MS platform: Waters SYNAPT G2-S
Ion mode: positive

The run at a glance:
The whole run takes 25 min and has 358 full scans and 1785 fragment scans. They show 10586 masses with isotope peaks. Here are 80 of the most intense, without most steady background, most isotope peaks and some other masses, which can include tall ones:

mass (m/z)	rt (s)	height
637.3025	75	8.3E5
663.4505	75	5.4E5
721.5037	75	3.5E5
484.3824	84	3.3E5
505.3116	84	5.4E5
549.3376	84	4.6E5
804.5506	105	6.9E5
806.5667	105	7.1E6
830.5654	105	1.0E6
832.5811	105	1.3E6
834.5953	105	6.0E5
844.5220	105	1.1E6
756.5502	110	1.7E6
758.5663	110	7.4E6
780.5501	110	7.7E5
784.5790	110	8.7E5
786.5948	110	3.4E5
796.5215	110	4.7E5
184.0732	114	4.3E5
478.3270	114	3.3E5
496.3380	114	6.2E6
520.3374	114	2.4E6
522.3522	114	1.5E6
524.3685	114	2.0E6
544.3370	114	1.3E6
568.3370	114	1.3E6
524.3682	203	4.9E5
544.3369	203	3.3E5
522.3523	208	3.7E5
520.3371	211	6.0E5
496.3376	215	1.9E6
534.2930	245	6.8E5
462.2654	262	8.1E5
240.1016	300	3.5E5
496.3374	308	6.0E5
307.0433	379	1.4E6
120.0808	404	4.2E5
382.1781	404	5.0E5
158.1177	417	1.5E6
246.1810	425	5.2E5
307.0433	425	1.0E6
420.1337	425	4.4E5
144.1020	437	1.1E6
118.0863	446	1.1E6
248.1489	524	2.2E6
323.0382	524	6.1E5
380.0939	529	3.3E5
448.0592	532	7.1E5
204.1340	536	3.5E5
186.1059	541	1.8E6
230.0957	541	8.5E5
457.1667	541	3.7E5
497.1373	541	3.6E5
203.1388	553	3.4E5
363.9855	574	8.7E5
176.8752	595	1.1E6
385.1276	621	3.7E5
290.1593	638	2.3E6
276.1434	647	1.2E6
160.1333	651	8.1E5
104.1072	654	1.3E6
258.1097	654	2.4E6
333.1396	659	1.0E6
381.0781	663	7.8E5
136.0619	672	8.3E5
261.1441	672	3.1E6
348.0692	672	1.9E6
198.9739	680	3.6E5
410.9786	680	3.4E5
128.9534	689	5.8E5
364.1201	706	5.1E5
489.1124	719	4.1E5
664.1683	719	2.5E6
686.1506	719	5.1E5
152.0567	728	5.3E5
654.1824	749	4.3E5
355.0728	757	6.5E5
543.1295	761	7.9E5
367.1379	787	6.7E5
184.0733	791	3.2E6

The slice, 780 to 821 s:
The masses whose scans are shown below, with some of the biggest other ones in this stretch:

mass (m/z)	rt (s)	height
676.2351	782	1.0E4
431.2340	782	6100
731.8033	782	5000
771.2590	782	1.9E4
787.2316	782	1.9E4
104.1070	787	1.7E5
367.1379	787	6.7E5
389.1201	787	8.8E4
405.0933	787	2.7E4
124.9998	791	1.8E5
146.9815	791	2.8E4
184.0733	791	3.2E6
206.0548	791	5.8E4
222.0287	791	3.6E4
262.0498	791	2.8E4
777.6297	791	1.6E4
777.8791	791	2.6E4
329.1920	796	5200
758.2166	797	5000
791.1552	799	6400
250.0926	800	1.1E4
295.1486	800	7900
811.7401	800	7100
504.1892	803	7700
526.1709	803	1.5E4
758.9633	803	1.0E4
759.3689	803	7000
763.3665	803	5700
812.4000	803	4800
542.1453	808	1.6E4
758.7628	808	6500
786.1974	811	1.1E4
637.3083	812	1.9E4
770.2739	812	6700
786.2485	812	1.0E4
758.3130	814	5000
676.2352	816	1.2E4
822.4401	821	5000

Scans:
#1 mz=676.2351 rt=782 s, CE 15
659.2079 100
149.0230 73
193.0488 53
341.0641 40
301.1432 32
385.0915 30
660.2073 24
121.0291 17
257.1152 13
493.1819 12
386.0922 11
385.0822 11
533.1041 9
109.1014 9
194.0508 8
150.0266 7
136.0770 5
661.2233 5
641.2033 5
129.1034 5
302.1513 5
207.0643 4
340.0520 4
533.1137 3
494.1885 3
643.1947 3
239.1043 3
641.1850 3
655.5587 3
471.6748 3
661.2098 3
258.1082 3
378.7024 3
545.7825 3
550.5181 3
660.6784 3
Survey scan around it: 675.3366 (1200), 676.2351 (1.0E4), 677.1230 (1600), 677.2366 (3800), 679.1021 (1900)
By mass alone: 109.1014 C8H13+. No confident formula. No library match. The spectrum may be mixed.

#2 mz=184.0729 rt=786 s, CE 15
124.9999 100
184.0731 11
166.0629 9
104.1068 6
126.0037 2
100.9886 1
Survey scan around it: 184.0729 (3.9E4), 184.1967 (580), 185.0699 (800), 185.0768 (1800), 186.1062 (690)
Ion formula C5H15NO4P+; adduct and structure open.
Annotated peaks:
- 104.1068: C5H14NO+ (HPO3 lost)
- 124.9999: C2H6O4P+ (C3H9N lost)
- 166.0629: C5H13NO3P+ (H2O lost)
- 184.0731: precursor

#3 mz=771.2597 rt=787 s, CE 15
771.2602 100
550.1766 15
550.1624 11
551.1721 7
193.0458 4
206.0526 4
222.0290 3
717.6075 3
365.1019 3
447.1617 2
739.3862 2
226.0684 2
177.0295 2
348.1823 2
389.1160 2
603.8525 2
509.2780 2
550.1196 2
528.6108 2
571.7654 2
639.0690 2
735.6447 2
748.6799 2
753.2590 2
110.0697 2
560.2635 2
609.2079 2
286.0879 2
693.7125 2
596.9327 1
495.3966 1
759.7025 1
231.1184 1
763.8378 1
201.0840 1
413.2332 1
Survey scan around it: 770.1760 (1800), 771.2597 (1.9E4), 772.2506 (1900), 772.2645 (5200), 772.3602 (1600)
Ion formula probably C28H48N2NaO21+. The spectrum may be mixed.
Candidates for C28H48N2O21 [M+Na]+, with the chance of each:
- Glycan Man2a, CC(=O)NC1C(O)OC(CO)C(OC2OC(CO)C(OC3OC(COC4OC(CO)C(O)C(O)C4O)C(O)C(O)C3O)C(O)C2NC(C)=O)C1O 0.14
- alpha-Manp-(1->3)-Manp-(1->4)-GlcpNAc-(1->4)-GlcpNAc, CC(=O)NC1C(O)OC(CO)C(OC2OC(CO)C(OC3OC(CO)C(O)C(OC4OC(CO)C(O)C(O)C4O)C3O)C(O)C2NC(C)=O)C1O 0.08
- alpha-Galp-(1->3)-Galp-(1->4)-GlcpNAc-(1->6)-GalpNAc, CC(=O)NC1C(O)OC(COC2OC(CO)C(OC3OC(CO)C(O)C(OC4OC(CO)C(O)C(O)C4O)C3O)C(O)C2NC(C)=O)C(O)C1O 0.08
- alpha-Galp-(1->3)-Galp-(1->3)-GlcpNAc-(1->6)-GalpNAc, CC(=O)NC1C(O)OC(COC2OC(CO)C(O)C(OC3OC(CO)C(O)C(OC4OC(CO)C(O)C(O)C4O)C3O)C2NC(C)=O)C(O)C1O 0.04
- alpha-Galp-(1->3)-Galp-(1->3)-GlcpNAc-(1->3)-GalpNAc, CC(=O)NC1C(O)OC(CO)C(O)C1OC1OC(CO)C(O)C(OC2OC(CO)C(O)C(OC3OC(CO)C(O)C(O)C3O)C2O)C1NC(C)=O 0.03
- none of these 0.63
Annotated peaks:
- 177.0295: C8H5N2O3+
- 193.0458: C5H9N2O6+
- 201.0840: C6H14N2NaO4+
- 226.0684: C8H13NNaO5+
- 348.1823: C22H24N2O2+•
- 365.1019: C21H17O6+
- 413.2332: C25H33O5+
- 447.1617: C18H27N2O11+
- 550.1624: C18H32NO18+
- 550.1766: C22H32NO15+
- 551.1721: C21H31N2O15+
- 771.2602: precursor

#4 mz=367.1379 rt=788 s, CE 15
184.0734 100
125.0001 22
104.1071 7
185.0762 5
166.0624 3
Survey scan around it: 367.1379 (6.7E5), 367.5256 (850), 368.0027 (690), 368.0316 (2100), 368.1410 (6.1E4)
Comes out with scan 2, and the two masses fit one molecule, C5H14NO4P, as [M+H]+ there and [2M+H]+ here. [2M+H]+ of C5H14NO4P, probably Phosphocholine, C[N+](C)(C)CCOP(=O)([O-])O. This ion alone may not settle the call.
Annotated peaks:
- 104.1071: C5H14NO+ choline
- 125.0001: C2H6O4P+
- 184.0734: C5H15NO4P+ phosphocholine head group

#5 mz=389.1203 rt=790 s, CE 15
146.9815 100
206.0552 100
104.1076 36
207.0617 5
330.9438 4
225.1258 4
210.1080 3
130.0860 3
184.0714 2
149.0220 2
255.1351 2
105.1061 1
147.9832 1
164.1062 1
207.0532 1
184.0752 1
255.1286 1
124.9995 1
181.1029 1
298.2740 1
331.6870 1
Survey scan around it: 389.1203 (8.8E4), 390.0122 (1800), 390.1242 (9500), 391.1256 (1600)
Elutes with scan 4, and together they fit one molecule, C5H14NO4P, as [2M+H]+ there and [2M+Na]+ here. [2M+Na]+ of C5H14NO4P, probably Phosphocholine, C[N+](C)(C)CCOP(=O)([O-])O. This ion alone may not settle the call.
Annotated peaks:
- 104.1076: C5H14NO+ choline
- 206.0552: C5H14NNaO4P+

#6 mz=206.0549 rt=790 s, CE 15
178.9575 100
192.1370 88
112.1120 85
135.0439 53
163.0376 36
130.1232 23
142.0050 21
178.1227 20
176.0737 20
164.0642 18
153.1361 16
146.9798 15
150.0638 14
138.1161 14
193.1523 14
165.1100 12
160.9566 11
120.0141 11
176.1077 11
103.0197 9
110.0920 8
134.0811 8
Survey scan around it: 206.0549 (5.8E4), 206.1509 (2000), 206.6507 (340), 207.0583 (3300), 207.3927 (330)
Appears at about the same time as scan 2, and the two masses fit one molecule, C5H14NO4P, as [M+H]+ there and [M+Na]+ here. Without that clue: No confident formula. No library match.

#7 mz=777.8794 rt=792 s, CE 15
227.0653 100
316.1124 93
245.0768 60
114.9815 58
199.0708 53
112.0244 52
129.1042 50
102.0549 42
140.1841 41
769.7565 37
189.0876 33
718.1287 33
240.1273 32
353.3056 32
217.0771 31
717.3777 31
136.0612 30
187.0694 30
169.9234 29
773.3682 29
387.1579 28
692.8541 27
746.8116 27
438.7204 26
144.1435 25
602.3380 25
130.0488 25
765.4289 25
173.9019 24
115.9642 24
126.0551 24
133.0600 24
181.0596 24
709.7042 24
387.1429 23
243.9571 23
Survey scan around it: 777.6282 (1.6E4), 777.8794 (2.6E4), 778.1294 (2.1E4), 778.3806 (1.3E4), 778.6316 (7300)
By mass alone: 126.0551 C6H8NO2+, 102.0549 C4H8NO2+. No confident formula. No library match. The spectrum may be mixed.

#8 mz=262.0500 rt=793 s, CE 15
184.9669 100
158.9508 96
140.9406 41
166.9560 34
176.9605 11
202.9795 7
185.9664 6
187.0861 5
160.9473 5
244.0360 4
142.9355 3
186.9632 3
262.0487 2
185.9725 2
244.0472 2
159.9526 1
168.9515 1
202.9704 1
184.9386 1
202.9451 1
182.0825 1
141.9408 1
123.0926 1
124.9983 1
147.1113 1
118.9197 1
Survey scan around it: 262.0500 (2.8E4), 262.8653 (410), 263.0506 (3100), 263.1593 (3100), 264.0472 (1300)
Reads as inorganic or metal-containing ion.

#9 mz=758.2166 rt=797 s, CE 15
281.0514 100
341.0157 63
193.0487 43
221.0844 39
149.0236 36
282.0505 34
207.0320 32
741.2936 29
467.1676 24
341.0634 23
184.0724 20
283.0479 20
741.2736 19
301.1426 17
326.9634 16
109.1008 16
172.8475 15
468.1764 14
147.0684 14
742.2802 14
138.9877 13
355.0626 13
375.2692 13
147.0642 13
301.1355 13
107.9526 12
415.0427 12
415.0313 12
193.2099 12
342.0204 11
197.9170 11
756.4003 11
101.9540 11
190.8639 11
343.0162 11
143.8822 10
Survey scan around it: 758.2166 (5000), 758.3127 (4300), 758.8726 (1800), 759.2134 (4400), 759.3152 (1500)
Reads as siloxane background ion. This scan alone may not settle the call. The spectrum may be mixed.

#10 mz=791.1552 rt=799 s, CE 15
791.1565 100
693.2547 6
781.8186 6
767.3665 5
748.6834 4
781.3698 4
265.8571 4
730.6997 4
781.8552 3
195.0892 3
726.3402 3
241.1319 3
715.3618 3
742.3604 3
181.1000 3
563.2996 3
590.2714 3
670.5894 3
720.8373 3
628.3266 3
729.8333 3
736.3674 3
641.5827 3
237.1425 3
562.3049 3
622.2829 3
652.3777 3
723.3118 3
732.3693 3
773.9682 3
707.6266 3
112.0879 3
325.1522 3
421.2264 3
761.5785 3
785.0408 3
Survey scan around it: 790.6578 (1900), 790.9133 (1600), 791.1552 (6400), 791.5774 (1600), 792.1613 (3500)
Ion formula probably C40H32NaO16+. This ion alone may not settle the call. The spectrum may be mixed.

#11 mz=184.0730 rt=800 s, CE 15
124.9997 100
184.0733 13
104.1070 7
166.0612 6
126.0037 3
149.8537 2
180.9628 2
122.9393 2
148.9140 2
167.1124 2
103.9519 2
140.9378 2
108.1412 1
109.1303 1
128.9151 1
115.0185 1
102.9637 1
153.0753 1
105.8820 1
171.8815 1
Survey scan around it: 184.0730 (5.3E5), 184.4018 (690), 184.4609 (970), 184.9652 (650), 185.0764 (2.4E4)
Ion formula probably C5H15NO4P+. This scan alone may not settle the call.
Candidates for C5H14NO4P [M+H]+, with the chance of each:
- Phosphocholine, C[N+](C)(C)CCOP(=O)([O-])O 0.21
- none of these 0.79
Annotated peaks:
- 104.1070: C5H14NO+ (HPO3 lost)
- 124.9997: C2H6O4P+ (C3H9N lost)
- 184.0733: precursor

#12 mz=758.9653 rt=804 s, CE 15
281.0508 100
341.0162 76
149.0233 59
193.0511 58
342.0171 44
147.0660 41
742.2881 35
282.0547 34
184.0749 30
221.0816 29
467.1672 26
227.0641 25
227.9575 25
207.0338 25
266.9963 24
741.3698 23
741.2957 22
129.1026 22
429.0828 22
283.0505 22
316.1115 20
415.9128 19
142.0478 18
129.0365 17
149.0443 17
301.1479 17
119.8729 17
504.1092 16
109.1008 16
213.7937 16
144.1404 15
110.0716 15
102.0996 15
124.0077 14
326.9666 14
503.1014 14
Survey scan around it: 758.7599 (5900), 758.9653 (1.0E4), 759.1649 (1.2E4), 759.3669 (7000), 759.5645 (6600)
By mass alone: 129.1026 C6H13N2O+, 109.1008 C8H13+. No confident formula. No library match. The spectrum may be mixed.

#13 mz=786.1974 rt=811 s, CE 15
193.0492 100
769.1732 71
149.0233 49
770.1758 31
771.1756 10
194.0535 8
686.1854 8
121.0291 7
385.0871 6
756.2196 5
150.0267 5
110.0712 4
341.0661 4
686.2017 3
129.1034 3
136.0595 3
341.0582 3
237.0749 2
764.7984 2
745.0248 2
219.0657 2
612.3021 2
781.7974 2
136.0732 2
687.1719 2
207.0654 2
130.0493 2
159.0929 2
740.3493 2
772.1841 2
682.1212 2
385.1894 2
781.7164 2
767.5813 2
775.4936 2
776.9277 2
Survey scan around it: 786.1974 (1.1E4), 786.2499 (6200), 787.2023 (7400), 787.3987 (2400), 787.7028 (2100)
[M+NH4]+ of C40H32O16; best candidate, uncertain: O=C1OCCOC(=O)c2ccc(cc2)C(=O)OCCOC(=O)c2ccc(cc2)C(=O)OCCOC(=O)c2ccc(cc2)C(=O)OCCOC(=O)c2ccc1cc2. The spectrum may be mixed.
Candidates for C40H32O16 [M+NH4]+, with the chance of each:
- O=C1OCCOC(=O)c2ccc(cc2)C(=O)OCCOC(=O)c2ccc(cc2)C(=O)OCCOC(=O)c2ccc(cc2)C(=O)OCCOC(=O)c2ccc1cc2 0.51
- none of these 0.49
Annotated peaks:
- 121.0291: C7H5O2+
- 149.0233: C8H5O3+
- 193.0492: C10H9O4+
- 686.1854: C36H32NO13+
- 769.1732: C40H33O16+ (NH3 lost)

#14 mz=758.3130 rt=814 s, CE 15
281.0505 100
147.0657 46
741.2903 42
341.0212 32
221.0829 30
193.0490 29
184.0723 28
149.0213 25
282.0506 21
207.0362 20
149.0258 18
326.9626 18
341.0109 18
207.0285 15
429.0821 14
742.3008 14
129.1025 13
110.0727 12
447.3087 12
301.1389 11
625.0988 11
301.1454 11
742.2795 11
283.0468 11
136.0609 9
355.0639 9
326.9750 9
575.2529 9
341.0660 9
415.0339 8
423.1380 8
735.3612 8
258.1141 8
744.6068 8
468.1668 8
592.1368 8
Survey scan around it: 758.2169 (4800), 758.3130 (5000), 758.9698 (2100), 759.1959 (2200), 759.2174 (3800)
Mass differences fit NH3 to 741.2903. By mass alone: 129.1025 C6H13N2O+. No confident formula. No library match. The spectrum may be mixed.

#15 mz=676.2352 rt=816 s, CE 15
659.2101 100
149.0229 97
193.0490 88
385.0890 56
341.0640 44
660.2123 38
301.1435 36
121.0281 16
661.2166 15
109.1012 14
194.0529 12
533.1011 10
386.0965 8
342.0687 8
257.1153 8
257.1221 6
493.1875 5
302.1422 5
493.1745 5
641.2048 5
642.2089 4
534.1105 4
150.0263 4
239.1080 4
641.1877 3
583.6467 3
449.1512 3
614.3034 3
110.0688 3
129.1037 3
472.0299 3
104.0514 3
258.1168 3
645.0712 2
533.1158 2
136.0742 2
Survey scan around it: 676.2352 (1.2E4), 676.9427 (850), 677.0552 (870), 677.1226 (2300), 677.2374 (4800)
Mass differences fit NH3 to 659.2101. By mass alone: 109.1012 C8H13+. Formula candidates: C28H42N3O14S+ 0.11. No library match. The spectrum may be mixed.

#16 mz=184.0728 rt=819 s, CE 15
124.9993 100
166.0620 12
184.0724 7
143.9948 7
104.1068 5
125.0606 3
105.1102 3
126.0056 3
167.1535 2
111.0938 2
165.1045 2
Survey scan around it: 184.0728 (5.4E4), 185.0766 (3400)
Ion formula C5H15NO4P+; adduct and structure open.
Annotated peaks:
- 104.1068: C5H14NO+ (HPO3 lost)
- 124.9993: C2H6O4P+ (C3H9N lost)
- 166.0620: C5H13NO3P+ (H2O lost)
- 184.0724: precursor

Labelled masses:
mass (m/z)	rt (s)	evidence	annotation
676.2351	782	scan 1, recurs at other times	unknown (perhaps background, or a peak's tail)
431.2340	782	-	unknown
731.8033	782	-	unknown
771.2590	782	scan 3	tentatively C28H48N2NaO21+ (the spectrum may be mixed)
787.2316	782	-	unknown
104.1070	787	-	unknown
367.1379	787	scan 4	likely Phosphocholine, C5H14NO4P [2M+H]+
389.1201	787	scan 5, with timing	probably [2M+Na]+ of the molecule that gives 367.1379 (likely Phosphocholine)
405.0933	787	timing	probably [2M+K]+ of the molecule that gives 367.1379 (likely Phosphocholine)
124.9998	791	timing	probably an in-source fragment of the molecule that gives 184.0733 (C5H14NO4P)
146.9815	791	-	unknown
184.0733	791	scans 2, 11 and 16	C5H15NO4P+, which with 206.0548, 222.0287 and 124.9998 fits [M+H]+ of C5H14NO4P
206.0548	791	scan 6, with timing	probably [M+Na]+ of the molecule that gives 184.0733 (C5H14NO4P)
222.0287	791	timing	probably [M+K]+ of the molecule that gives 184.0733 (C5H14NO4P)
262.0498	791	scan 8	probably an inorganic or metal-containing ion
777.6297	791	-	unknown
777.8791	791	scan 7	unknown
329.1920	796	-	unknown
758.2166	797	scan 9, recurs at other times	probably a siloxane background ion (perhaps background, or a peak's tail)
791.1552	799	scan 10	tentatively C40H32NaO16+ (the spectrum may be mixed)
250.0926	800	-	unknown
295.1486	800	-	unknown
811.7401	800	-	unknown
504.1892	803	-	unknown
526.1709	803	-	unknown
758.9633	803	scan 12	unknown
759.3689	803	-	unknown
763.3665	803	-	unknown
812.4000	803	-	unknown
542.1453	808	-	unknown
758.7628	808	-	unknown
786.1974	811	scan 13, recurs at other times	tentatively O=C1OCCOC(=O)c2ccc(cc2)C(=O)OCCOC(=O)c2ccc(cc2)C(=O)OCCOC(=O)c2ccc(cc2)C(=O)OCCOC(=O)c2ccc1cc2, C40H32O16 [M+NH4]+ (the spectrum may be mixed), usually a lab contaminant (perhaps background, or a peak's tail)
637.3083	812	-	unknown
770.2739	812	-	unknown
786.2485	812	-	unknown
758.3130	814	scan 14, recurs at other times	unknown (perhaps background, or a peak's tail)
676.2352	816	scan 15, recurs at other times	unknown (perhaps background, or a peak's tail)
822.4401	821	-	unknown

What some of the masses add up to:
- At 787 s, 3 masses probably come from one molecule, likely Phosphocholine (C5H14NO4P): 367.1379 [2M+H]+, 389.1201 [2M+Na]+ and 405.0933 [2M+K]+.
- At 791 s, 4 masses probably come from one molecule, C5H14NO4P: 184.0733 [M+H]+, 206.0548 [M+Na]+, 222.0287 [M+K]+ and 124.9998 fragment.